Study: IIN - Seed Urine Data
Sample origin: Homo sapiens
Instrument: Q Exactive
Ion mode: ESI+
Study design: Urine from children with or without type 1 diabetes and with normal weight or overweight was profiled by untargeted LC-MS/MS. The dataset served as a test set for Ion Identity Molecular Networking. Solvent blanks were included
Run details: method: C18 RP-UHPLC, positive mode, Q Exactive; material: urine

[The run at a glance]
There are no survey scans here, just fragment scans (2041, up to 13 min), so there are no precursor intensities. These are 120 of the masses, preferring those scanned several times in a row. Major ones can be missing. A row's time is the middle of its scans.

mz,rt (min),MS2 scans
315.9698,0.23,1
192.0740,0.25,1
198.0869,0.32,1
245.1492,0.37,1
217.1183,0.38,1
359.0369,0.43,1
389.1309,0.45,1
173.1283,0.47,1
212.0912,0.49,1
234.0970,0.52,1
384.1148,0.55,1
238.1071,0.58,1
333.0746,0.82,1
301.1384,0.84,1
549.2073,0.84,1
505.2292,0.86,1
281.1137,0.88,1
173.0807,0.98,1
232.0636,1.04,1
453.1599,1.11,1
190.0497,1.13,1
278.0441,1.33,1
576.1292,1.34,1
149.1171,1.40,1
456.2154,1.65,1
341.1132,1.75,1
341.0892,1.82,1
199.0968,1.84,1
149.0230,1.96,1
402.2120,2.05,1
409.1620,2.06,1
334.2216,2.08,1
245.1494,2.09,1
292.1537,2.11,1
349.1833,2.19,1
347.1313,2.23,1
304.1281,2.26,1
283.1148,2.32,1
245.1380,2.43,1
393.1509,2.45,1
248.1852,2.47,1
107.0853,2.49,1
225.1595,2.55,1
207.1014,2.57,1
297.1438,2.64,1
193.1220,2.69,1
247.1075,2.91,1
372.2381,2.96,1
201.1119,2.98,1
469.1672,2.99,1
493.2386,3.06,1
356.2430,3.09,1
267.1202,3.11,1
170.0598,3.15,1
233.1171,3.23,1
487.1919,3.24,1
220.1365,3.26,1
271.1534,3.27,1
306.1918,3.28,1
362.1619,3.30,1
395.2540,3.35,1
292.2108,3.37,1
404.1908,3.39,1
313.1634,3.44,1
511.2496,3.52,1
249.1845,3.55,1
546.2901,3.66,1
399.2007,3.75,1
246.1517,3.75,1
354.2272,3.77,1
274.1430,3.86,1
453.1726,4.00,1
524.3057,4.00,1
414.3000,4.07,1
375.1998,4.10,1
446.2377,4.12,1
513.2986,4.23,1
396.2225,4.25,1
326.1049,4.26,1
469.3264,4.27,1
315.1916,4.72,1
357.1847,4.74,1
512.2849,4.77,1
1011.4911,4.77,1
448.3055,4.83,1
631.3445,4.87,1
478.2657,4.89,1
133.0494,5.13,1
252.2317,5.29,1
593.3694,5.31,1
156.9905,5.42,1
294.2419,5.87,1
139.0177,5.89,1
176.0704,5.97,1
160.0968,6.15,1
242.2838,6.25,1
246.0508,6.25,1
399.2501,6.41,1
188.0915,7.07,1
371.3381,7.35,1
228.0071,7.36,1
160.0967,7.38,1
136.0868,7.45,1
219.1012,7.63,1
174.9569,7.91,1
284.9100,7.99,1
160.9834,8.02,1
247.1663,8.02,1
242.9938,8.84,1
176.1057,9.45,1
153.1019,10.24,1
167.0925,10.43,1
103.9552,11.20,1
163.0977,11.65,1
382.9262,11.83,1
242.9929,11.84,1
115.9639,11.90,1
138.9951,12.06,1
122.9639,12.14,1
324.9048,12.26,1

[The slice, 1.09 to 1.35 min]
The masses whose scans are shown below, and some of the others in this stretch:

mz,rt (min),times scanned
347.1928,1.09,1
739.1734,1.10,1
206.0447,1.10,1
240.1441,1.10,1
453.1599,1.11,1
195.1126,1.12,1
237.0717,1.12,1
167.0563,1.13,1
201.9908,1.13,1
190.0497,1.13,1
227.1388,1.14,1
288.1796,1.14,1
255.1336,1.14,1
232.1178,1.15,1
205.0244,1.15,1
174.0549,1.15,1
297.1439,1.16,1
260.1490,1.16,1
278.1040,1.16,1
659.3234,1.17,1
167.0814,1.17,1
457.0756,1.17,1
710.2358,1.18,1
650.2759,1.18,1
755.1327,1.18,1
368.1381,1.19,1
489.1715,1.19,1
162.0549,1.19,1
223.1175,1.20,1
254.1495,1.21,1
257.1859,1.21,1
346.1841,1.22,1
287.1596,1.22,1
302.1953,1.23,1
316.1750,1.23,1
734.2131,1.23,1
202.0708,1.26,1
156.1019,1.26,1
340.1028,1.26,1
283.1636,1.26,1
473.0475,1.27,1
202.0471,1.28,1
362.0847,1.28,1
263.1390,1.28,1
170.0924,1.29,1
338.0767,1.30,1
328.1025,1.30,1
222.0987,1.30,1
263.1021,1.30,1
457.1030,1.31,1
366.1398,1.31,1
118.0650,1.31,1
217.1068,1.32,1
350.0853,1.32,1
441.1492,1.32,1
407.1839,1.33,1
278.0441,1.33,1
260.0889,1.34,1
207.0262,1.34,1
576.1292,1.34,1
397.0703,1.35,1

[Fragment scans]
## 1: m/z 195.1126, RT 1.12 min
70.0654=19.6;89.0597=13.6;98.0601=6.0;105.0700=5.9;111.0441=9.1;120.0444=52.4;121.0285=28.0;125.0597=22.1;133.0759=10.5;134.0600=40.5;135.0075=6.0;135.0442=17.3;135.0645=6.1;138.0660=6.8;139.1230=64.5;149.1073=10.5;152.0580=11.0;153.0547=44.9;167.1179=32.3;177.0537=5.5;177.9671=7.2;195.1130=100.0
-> C10H15N2O2+; most likely C10H14N2O2 as [M+H]+. No structure assigned. Confidence 0.75.
Ranked candidates for C10H14N2O2 [M+H]+:
11% O=C1C2CCCN2C(=O)C2CCCN12
89% none of these
Peaks:
m/z 70.0654 C4H8N+
m/z 98.0601 C5H8NO+
m/z 105.0700 C8H9+
m/z 111.0441 C6H7O2+
m/z 120.0444 C7H6NO+
m/z 121.0285 C7H5O2+
m/z 125.0597 C7H9O2+
m/z 133.0759 C8H9N2+
m/z 134.0600 C8H8NO+
m/z 135.0442 C8H7O2+
m/z 139.1230 C8H15N2+
m/z 149.1073 C9H13N2+
m/z 152.0580 C7H8N2O2+•
m/z 167.1179 C9H15N2O+
m/z 195.1130 precursor

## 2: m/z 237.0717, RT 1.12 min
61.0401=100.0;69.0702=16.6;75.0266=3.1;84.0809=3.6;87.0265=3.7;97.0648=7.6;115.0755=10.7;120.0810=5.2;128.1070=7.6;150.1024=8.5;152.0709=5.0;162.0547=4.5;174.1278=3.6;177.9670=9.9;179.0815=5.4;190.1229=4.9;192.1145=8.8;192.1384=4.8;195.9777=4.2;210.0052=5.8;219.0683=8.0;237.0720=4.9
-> Losses from the precursor: C6H8O6 to 61.0401. Low-mass fragments fit 115.0755 C6H11O2+, 97.0648 C6H9O+, 69.0702 C5H9+. Candidate ion formulas, none certain: C8H17N2O2S2+, score 0.12; C7H13N2O7+, score 0.10. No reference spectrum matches.

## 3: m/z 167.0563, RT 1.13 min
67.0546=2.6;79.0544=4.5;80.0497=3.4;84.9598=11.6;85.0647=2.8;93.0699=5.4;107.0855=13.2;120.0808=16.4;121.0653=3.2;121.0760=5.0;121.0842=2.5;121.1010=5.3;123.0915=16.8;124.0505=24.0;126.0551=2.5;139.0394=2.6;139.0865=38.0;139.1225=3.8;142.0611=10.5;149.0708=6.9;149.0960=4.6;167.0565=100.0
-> C6H7N4O2+; most likely C6H6N4O2 as [M+H]+. No structure assigned.

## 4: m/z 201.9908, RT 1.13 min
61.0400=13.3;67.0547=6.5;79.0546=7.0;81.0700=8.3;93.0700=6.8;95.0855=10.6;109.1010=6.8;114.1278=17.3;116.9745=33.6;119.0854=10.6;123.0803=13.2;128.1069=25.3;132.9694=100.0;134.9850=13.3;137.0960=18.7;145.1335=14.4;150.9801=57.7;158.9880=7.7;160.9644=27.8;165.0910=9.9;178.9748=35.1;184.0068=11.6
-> Likely inorganic or metal-containing ion. Confidence 0.80.

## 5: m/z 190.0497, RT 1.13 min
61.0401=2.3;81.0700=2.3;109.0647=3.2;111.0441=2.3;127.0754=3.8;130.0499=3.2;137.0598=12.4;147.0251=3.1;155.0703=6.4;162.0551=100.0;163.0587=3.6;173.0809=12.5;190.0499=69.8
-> Tentatively Kynurenic acid, O=C(O)c1cc(=O)c2ccccc2[nH]1 (C10H7NO3, [M+H]+). Confidence 0.63.
Ranked candidates for C10H7NO3 [M+H]+:
63% Kynurenic acid, O=C(O)c1cc(=O)c2ccccc2[nH]1
6% 8-hydroxy-2-quinolinecarboxylic acid, O=C(O)c1ccc2cccc(O)c2n1
31% none of these
Peaks:
m/z 162.0551 C9H8NO2+
m/z 190.0499 precursor

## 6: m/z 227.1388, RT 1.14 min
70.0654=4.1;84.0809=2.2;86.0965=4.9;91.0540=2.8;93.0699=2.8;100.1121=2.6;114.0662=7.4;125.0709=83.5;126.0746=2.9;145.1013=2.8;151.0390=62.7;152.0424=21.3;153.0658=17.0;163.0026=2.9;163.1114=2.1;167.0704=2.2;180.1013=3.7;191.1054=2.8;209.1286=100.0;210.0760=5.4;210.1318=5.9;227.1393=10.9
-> C11H19N2O3+; most likely C11H18N2O3 as [M+H]+. No structure assigned. Confidence 0.93.
Ranked candidates for C11H18N2O3 [M+H]+:
8% cyclo(2-Hydroxy-Pro-Leu), CC(C)CC1NC(=O)C2(O)CCCN2C1=O
6% Cyclo-(L-Pro-4-OH-Leu), CC(C)(O)CC1NC(=O)C2CCCN2C1=O
86% none of these
Peaks:
m/z 70.0654 C4H8N+
m/z 86.0965 C5H12N+
m/z 125.0709 C6H9N2O+
m/z 153.0658 C7H9N2O2+
m/z 209.1286 C11H17N2O2+
m/z 227.1393 precursor

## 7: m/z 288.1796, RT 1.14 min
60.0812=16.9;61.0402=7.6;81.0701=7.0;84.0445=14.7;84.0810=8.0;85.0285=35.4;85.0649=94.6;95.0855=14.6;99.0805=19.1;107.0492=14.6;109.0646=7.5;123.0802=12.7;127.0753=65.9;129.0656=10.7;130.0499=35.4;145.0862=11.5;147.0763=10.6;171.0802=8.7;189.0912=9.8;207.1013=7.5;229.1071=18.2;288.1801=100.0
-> C14H26NO5+; most likely C14H25NO5 as [M+H]+. No structure assigned. Confidence 0.87.
Ranked candidates for C14H25NO5 [M+H]+:
9% C[N+](C)(C)CC(CC(=O)[O-])OC(=O)CC1CCCCO1 (in silico)
91% none of these
Peaks:
m/z 60.0812 C3H10N+
m/z 81.0701 C6H9+
m/z 84.0445 C4H6NO+
m/z 84.0810 C5H10N+
m/z 85.0285 C4H5O2+
m/z 85.0649 C5H9O+
m/z 95.0855 C7H11+
m/z 99.0805 C6H11O+
m/z 107.0492 C7H7O+
m/z 109.0646 C7H9O+
m/z 123.0802 C8H11O+
m/z 127.0753 C7H11O2+
m/z 130.0499 C5H8NO3+
m/z 145.0862 C7H13O3+
m/z 171.0802 C12H11O+
m/z 189.0912 C12H13O2+
m/z 207.1013 C12H15O3+
m/z 229.1071 C11H17O5+
m/z 288.1801 precursor

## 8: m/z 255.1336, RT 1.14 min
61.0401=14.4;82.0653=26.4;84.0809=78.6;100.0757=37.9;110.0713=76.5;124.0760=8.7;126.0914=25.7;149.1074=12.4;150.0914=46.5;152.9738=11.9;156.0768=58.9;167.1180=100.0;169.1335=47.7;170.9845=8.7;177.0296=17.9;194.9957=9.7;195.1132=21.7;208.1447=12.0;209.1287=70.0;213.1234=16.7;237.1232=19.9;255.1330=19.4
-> C12H19N2O4+; most likely C12H18N2O4 as [M+H]+. No structure assigned. Confidence 0.80.
Ranked candidates for C12H18N2O4 [M+H]+:
10% CC#CC(=O)NCCCCC(NC(C)=O)C(=O)O (in silico)
7% 2-acetamido-6-(5-oxo-2H-pyrrol-1-yl)hexanoic acid, CC(=O)NC(CCCCN1CC=CC1=O)C(=O)O
83% none of these
Peaks:
m/z 82.0653 C5H8N+
m/z 84.0809 C5H10N+
m/z 100.0757 C5H10NO+
m/z 124.0760 C7H10NO+
m/z 126.0914 C7H12NO+
m/z 149.1074 C9H13N2+
m/z 150.0914 C9H12NO+
m/z 167.1180 C9H15N2O+
m/z 169.1335 C9H17N2O+
m/z 195.1132 C10H15N2O2+
m/z 209.1287 C11H17N2O2+
m/z 213.1234 C10H17N2O3+
m/z 237.1232 C12H17N2O3+
m/z 255.1330 precursor

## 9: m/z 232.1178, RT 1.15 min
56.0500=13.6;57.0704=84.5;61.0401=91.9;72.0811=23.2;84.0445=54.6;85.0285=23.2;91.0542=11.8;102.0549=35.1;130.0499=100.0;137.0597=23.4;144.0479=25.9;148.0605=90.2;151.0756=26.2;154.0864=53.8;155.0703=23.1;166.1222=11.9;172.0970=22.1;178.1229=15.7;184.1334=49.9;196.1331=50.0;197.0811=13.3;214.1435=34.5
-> C10H18NO5+; most likely C10H17NO5 as [M+H]+. No structure assigned. Confidence 0.99. Likely class: Carboxylic acids and derivatives.
Ranked candidates for C10H17NO5 [M+H]+:
19% CC(C)CC(=O)NC(CCC(=O)O)C(=O)O
10% 2-(2-methylbutanoylamino)pentanedioic acid, CCC(C)C(=O)NC(CCC(=O)O)C(=O)O
71% none of these
Peaks:
m/z 56.0500 C3H6N+
m/z 57.0704 C4H9+
m/z 72.0811 C4H10N+
m/z 84.0445 C4H6NO+
m/z 85.0285 C4H5O2+
m/z 91.0542 C7H7+
m/z 102.0549 C4H8NO2+
m/z 130.0499 C5H8NO3+
m/z 137.0597 C8H9O2+
m/z 148.0605 C5H10NO4+
m/z 151.0756 C9H11O2+
m/z 154.0864 C8H12NO2+
m/z 155.0703 C8H11O3+
m/z 172.0970 C8H14NO3+
m/z 197.0811 C10H13O4+

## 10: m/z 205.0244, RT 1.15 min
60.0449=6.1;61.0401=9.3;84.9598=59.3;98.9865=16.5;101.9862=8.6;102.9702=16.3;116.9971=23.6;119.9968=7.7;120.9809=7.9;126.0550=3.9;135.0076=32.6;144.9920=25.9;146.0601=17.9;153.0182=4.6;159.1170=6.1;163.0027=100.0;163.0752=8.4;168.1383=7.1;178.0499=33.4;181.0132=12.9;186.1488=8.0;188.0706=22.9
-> Probably not a sample metabolite as such: calcium adduct ion, CaC3H9N4O4+. Confidence 0.65.

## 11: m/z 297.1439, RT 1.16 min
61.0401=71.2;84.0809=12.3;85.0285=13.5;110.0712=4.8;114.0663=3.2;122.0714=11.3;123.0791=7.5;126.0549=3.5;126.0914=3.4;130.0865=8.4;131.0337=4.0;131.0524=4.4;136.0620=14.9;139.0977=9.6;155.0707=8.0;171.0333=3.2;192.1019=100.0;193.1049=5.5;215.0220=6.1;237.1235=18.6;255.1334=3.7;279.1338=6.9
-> C14H21N2O5+; most likely C14H20N2O5 as [M+H]+. No structure assigned. Confidence 0.75.
Peaks:
m/z 84.0809 C5H10N+
m/z 85.0285 C4H5O2+
m/z 130.0865 C6H12NO2+
m/z 131.0337 C5H7O4+
m/z 136.0620 C7H8N2O+•
m/z 155.0707 C8H11O3+
m/z 192.1019 C11H14NO2+
m/z 237.1235 C12H17N2O3+
m/z 279.1338 C14H19N2O4+

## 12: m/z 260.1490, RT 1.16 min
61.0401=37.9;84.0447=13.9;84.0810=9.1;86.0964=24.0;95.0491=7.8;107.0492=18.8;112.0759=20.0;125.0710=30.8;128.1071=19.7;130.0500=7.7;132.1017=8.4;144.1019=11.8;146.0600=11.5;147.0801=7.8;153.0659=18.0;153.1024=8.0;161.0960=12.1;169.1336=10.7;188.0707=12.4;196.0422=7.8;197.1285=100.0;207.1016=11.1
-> Best ion formula, uncertain: C12H22NO5+. This scan alone may not settle the call. Much of the strong signal is not assigned to this ion.

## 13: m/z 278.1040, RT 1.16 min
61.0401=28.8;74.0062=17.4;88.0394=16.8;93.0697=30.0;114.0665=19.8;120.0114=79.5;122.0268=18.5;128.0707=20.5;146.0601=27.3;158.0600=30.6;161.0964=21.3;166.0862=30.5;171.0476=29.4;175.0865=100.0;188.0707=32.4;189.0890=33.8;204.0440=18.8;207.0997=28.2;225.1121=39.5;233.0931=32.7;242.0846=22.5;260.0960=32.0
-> Low-mass fragments fit 128.0707 C6H10NO2+, 93.0697 C7H9+, 88.0394 C3H6NO2+. No formula scored well. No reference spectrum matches.

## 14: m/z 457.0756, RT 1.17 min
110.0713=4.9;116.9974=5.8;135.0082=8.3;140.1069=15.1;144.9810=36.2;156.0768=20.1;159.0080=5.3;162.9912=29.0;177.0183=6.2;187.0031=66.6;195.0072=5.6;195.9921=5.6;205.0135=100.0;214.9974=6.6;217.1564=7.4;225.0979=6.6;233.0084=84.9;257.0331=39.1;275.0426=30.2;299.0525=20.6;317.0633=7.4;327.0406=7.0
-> Likely metal adduct ion. Confidence 0.59.

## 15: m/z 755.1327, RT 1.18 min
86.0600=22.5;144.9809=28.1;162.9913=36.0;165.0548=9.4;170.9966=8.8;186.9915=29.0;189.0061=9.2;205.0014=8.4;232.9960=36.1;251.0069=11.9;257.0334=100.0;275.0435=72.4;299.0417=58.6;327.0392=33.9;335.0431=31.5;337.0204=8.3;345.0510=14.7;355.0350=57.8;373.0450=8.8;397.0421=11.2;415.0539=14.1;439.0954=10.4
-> Low-mass fragments fit 86.0600 C4H8NO+. No formula scored well. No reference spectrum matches.

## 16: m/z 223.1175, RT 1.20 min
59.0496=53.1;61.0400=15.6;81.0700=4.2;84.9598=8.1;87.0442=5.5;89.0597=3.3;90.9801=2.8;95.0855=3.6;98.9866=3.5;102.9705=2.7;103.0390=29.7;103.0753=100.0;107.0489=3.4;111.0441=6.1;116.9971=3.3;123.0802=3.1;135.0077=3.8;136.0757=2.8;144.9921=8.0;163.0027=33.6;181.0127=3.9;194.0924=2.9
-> C9H19O6+; most likely C9H18O6 as [M+H]+. No structure assigned. Confidence 0.85.
Ranked candidates for C9H18O6 [M+H]+:
9% 2-[2-(2-methoxyethoxy)ethoxy]ethyl methyl carbonate, COCCOCCOCCOC(=O)OC
6% 2-(2-methoxyethoxy)ethyl 2-methoxyethyl carbonate, COCCOCCOC(=O)OCCOC
85% none of these
Peaks:
m/z 59.0496 C3H7O+
m/z 81.0700 C6H9+
m/z 87.0442 C4H7O2+
m/z 103.0390 C4H7O3+
m/z 103.0753 C5H11O2+
m/z 111.0441 C6H7O2+

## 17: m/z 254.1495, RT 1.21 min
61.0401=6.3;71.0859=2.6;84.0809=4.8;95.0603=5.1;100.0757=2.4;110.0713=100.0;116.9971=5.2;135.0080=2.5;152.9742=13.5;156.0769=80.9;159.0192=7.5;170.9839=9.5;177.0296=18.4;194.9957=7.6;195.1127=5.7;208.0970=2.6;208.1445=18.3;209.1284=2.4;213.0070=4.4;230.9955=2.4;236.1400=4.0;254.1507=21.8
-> C12H19N3O3, [M+H]+: CCCCCC(=O)NC(Cc1c[nH]cn1)C(=O)O or an isomer (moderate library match).
Peaks:
m/z 71.0859 C5H11+
m/z 84.0809 C5H10N+
m/z 95.0603 C5H7N2+
m/z 100.0757 C5H10NO+
m/z 110.0713 C5H8N3+
m/z 156.0769 C6H10N3O2+
m/z 195.1127 C10H15N2O2+
m/z 208.0970 C11H14NO3+
m/z 208.1445 C11H18N3O+
m/z 209.1284 C11H17N2O2+
m/z 236.1400 C12H18N3O2+
m/z 254.1507 precursor

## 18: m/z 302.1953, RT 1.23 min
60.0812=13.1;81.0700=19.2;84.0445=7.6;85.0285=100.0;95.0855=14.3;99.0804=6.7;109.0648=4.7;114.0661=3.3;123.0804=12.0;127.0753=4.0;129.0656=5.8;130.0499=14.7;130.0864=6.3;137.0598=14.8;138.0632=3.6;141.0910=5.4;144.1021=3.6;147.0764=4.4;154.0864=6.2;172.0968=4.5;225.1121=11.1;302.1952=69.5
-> acylcarnitine; CAR 8:1;O; C15H27NO5; [M+H]+. Only the carbons, unsaturation and extra oxygens of the chain are known.
Peaks:
m/z 60.0812 C3H10N+
m/z 81.0700 C6H9+
m/z 84.0445 C4H6NO+
m/z 85.0285 C4H5O2+
m/z 95.0855 C7H11+
m/z 99.0804 C6H11O+
m/z 109.0648 C7H9O+
m/z 123.0804 C8H11O+
m/z 127.0753 C7H11O2+
m/z 130.0499 C5H8NO3+
m/z 130.0864 C6H12NO2+
m/z 137.0598 C8H9O2+
m/z 141.0910 C8H13O2+
m/z 154.0864 C8H12NO2+
m/z 172.0968 C8H14NO3+
m/z 225.1121 C12H17O4+
m/z 302.1952 precursor

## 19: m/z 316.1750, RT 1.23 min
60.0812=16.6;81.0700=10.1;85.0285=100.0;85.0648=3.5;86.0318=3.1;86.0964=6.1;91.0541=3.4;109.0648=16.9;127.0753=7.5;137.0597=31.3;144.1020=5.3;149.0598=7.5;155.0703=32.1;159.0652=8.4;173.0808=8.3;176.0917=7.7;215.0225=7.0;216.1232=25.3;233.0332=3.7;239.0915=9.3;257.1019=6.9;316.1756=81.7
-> CAR 8:2;O2, C15H25NO6, [M+H]+; acylcarnitine by its class-specific fragments. The places of the oxygens and of any double bond are not determined.
Peaks:
m/z 60.0812 C3H10N+
m/z 81.0700 C6H9+
m/z 85.0285 C4H5O2+
m/z 86.0964 C5H12N+
m/z 109.0648 C7H9O+
m/z 127.0753 C7H11O2+
m/z 137.0597 C8H9O2+
m/z 144.1020 C7H14NO2+
m/z 149.0598 C9H9O2+
m/z 155.0703 C8H11O3+
m/z 159.0652 C7H11O4+
m/z 173.0808 C8H13O4+
m/z 176.0917 C7H14NO4+
m/z 216.1232 C10H18NO4+
m/z 239.0915 C12H15O5+
m/z 257.1019 C12H17O6+
m/z 316.1756 precursor

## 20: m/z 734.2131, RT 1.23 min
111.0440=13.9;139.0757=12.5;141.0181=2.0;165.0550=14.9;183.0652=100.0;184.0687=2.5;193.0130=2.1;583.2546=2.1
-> Low-mass fragments fit 139.0757 C8H11O2+, 111.0440 C6H7O2+. No formula scored well. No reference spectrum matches.

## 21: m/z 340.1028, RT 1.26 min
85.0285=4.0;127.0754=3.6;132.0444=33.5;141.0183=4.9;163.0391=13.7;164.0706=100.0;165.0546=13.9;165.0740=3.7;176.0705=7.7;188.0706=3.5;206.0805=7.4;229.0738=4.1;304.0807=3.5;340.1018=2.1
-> C15H18NO8+; most likely C15H17NO8 as [M+H]+. No structure assigned. Confidence 0.98.
Peaks:
m/z 132.0444 C8H6NO+
m/z 141.0183 C6H5O4+
m/z 163.0391 C9H7O3+
m/z 164.0706 C9H10NO2+
m/z 165.0546 C9H9O3+
m/z 176.0705 C10H10NO2+
m/z 206.0805 C11H12NO3+
m/z 340.1018 precursor

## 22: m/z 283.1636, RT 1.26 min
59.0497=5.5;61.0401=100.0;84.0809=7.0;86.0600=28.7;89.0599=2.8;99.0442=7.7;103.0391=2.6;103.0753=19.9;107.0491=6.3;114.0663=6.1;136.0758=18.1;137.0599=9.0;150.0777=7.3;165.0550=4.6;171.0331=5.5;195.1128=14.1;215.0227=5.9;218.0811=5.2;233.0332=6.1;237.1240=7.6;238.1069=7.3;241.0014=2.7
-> Low-mass fragments fit 137.0599 C8H9O2+, 136.0758 C8H10NO+, 107.0491 C7H7O+, 103.0753 C5H11O2+, 99.0442 C5H7O2+, 86.0600 C4H8NO+, 84.0809 C5H10N+, 59.0497 C3H7O+. Commonly read as 136.0758 (tyrosine immonium), though other structures fit. Candidate ion formulas, none certain: C14H23N2O4+, score 0.10. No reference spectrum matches.

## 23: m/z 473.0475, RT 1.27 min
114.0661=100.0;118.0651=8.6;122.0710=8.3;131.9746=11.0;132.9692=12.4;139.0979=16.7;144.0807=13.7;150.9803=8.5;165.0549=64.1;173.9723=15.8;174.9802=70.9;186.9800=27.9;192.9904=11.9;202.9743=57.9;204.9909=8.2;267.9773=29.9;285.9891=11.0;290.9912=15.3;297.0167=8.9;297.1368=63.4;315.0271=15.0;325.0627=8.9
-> Low-mass fragments fit 144.0807 C10H10N+, 139.0979 C6H11N4+, 122.0710 C6H8N3+, 118.0651 C8H8N+, 114.0661 C4H8N3O+. No formula scored well. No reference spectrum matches.

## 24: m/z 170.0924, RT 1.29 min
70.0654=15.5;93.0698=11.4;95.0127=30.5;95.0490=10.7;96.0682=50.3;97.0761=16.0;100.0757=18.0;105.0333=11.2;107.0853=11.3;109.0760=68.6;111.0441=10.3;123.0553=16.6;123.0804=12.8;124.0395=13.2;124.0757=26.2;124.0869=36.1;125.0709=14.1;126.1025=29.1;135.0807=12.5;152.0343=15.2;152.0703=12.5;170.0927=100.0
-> Ion formula C7H12N3O2+; adduct and structure open. Confidence 1.00.
Peaks:
m/z 70.0654 C4H8N+
m/z 95.0127 C5H3O2+
m/z 95.0490 C6H7O+
m/z 97.0761 C5H9N2+
m/z 100.0757 C5H10NO+
m/z 109.0760 C6H9N2+
m/z 111.0441 C6H7O2+
m/z 123.0553 C6H7N2O+
m/z 124.0395 C6H6NO2+
m/z 124.0869 C6H10N3+
m/z 125.0709 C6H9N2O+
m/z 126.1025 C6H12N3+
m/z 170.0927 precursor

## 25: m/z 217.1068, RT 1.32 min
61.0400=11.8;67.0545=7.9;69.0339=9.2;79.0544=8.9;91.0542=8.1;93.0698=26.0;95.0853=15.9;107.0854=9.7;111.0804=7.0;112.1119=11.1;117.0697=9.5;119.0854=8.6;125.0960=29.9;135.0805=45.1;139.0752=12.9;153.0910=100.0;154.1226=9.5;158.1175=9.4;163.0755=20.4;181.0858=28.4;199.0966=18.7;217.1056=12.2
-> C10H17O5+; most likely C10H16O5 as [M+H]+. No structure assigned. Confidence 0.92.
Peaks:
m/z 67.0545 C5H7+
m/z 69.0339 C4H5O+
m/z 79.0544 C6H7+
m/z 91.0542 C7H7+
m/z 93.0698 C7H9+
m/z 95.0853 C7H11+
m/z 107.0854 C8H11+
m/z 111.0804 C7H11O+
m/z 117.0697 C9H9+
m/z 119.0854 C9H11+
m/z 125.0960 C8H13O+
m/z 135.0805 C9H11O+
m/z 139.0752 C8H11O2+
m/z 153.0910 C9H13O2+
m/z 163.0755 C10H11O2+
m/z 181.0858 C10H13O3+
m/z 199.0966 C10H15O4+
m/z 217.1056 precursor

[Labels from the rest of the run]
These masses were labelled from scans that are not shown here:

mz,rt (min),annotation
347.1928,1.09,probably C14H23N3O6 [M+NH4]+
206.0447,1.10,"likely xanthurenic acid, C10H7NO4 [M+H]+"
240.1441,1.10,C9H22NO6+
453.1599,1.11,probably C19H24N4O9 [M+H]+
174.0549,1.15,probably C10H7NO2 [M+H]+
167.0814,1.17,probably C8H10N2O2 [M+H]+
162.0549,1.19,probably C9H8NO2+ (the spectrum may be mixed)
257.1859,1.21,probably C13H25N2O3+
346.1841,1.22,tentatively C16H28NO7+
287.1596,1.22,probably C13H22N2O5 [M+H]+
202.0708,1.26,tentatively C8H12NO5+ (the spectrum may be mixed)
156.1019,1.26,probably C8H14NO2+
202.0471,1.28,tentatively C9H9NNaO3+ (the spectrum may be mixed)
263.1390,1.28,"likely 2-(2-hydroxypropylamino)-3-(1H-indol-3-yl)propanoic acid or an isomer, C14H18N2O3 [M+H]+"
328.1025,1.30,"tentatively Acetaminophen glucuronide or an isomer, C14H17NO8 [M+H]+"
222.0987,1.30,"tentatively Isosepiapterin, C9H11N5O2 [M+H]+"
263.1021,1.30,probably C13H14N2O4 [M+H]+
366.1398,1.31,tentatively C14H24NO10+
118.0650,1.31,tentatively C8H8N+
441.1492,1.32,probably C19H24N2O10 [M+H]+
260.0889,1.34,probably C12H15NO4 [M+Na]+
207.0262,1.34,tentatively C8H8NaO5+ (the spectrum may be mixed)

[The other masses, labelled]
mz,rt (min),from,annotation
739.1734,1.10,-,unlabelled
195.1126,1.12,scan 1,probably C10H14N2O2 [M+H]+
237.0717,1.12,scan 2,unlabelled
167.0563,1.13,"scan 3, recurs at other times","probably C6H6N4O2 [M+H]+ (perhaps background, or a peak's tail)"
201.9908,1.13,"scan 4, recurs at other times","probably an inorganic or metal-containing ion (perhaps background, or a peak's tail)"
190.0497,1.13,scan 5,"tentatively Kynurenic acid, C10H7NO3 [M+H]+"
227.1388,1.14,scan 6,probably C11H18N2O3 [M+H]+
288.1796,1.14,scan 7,probably C14H25NO5 [M+H]+
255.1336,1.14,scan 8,probably C12H18N2O4 [M+H]+
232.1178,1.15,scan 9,probably C10H17NO5 [M+H]+
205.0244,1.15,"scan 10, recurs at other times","probably a calcium adduct ion (perhaps background, or a peak's tail)"
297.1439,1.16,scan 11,probably C14H20N2O5 [M+H]+
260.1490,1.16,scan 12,tentatively C12H22NO5+ (the spectrum may be mixed)
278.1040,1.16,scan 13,unlabelled
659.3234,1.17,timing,probably [2M+H]+ of the molecule that gives 347.1928 (C14H23N3O6)
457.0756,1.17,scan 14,probably a metal adduct ion
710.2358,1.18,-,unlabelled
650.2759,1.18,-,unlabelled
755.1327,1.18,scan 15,unlabelled
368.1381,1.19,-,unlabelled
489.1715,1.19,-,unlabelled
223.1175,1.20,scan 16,probably C9H18O6 [M+H]+
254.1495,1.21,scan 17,"tentatively CCCCCC(=O)NC(Cc1c[nH]cn1)C(=O)O or an isomer, C12H19N3O3 [M+H]+"
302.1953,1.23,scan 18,"CAR 8:1;O, C15H27NO5 [M+H]+"
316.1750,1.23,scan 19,"CAR 8:2;O2, C15H25NO6 [M+H]+"
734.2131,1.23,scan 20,unlabelled
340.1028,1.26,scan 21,probably C15H17NO8 [M+H]+
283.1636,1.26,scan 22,unlabelled
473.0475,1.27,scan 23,unlabelled
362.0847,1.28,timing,probably [M+Na]+ of the molecule that gives 340.1028 (C15H17NO8)
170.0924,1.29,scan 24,C7H12N3O2+
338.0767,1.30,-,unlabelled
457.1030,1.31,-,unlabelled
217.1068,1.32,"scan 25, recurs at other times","probably C10H16O5 [M+H]+ (perhaps background, or a peak's tail)"
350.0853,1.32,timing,probably [M+Na]+ of the molecule that gives 328.1025 (tentatively Acetaminophen glucuronide or an isomer)
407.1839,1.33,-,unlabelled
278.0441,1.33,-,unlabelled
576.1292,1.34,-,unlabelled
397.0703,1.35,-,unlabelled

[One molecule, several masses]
- At 1.09 min, 2 masses probably come from one molecule, C14H23N3O6: 347.1928 [M+NH4]+ and 659.3234 [2M+H]+.
- At 1.26 min, 2 masses probably come from one molecule, C15H17NO8: 340.1028 [M+H]+ and 362.0847 [M+Na]+.
- At 1.30 min, 2 masses probably come from one molecule, tentatively Acetaminophen glucuronide or an isomer (C14H17NO8): 328.1025 [M+H]+ and 350.0853 [M+Na]+.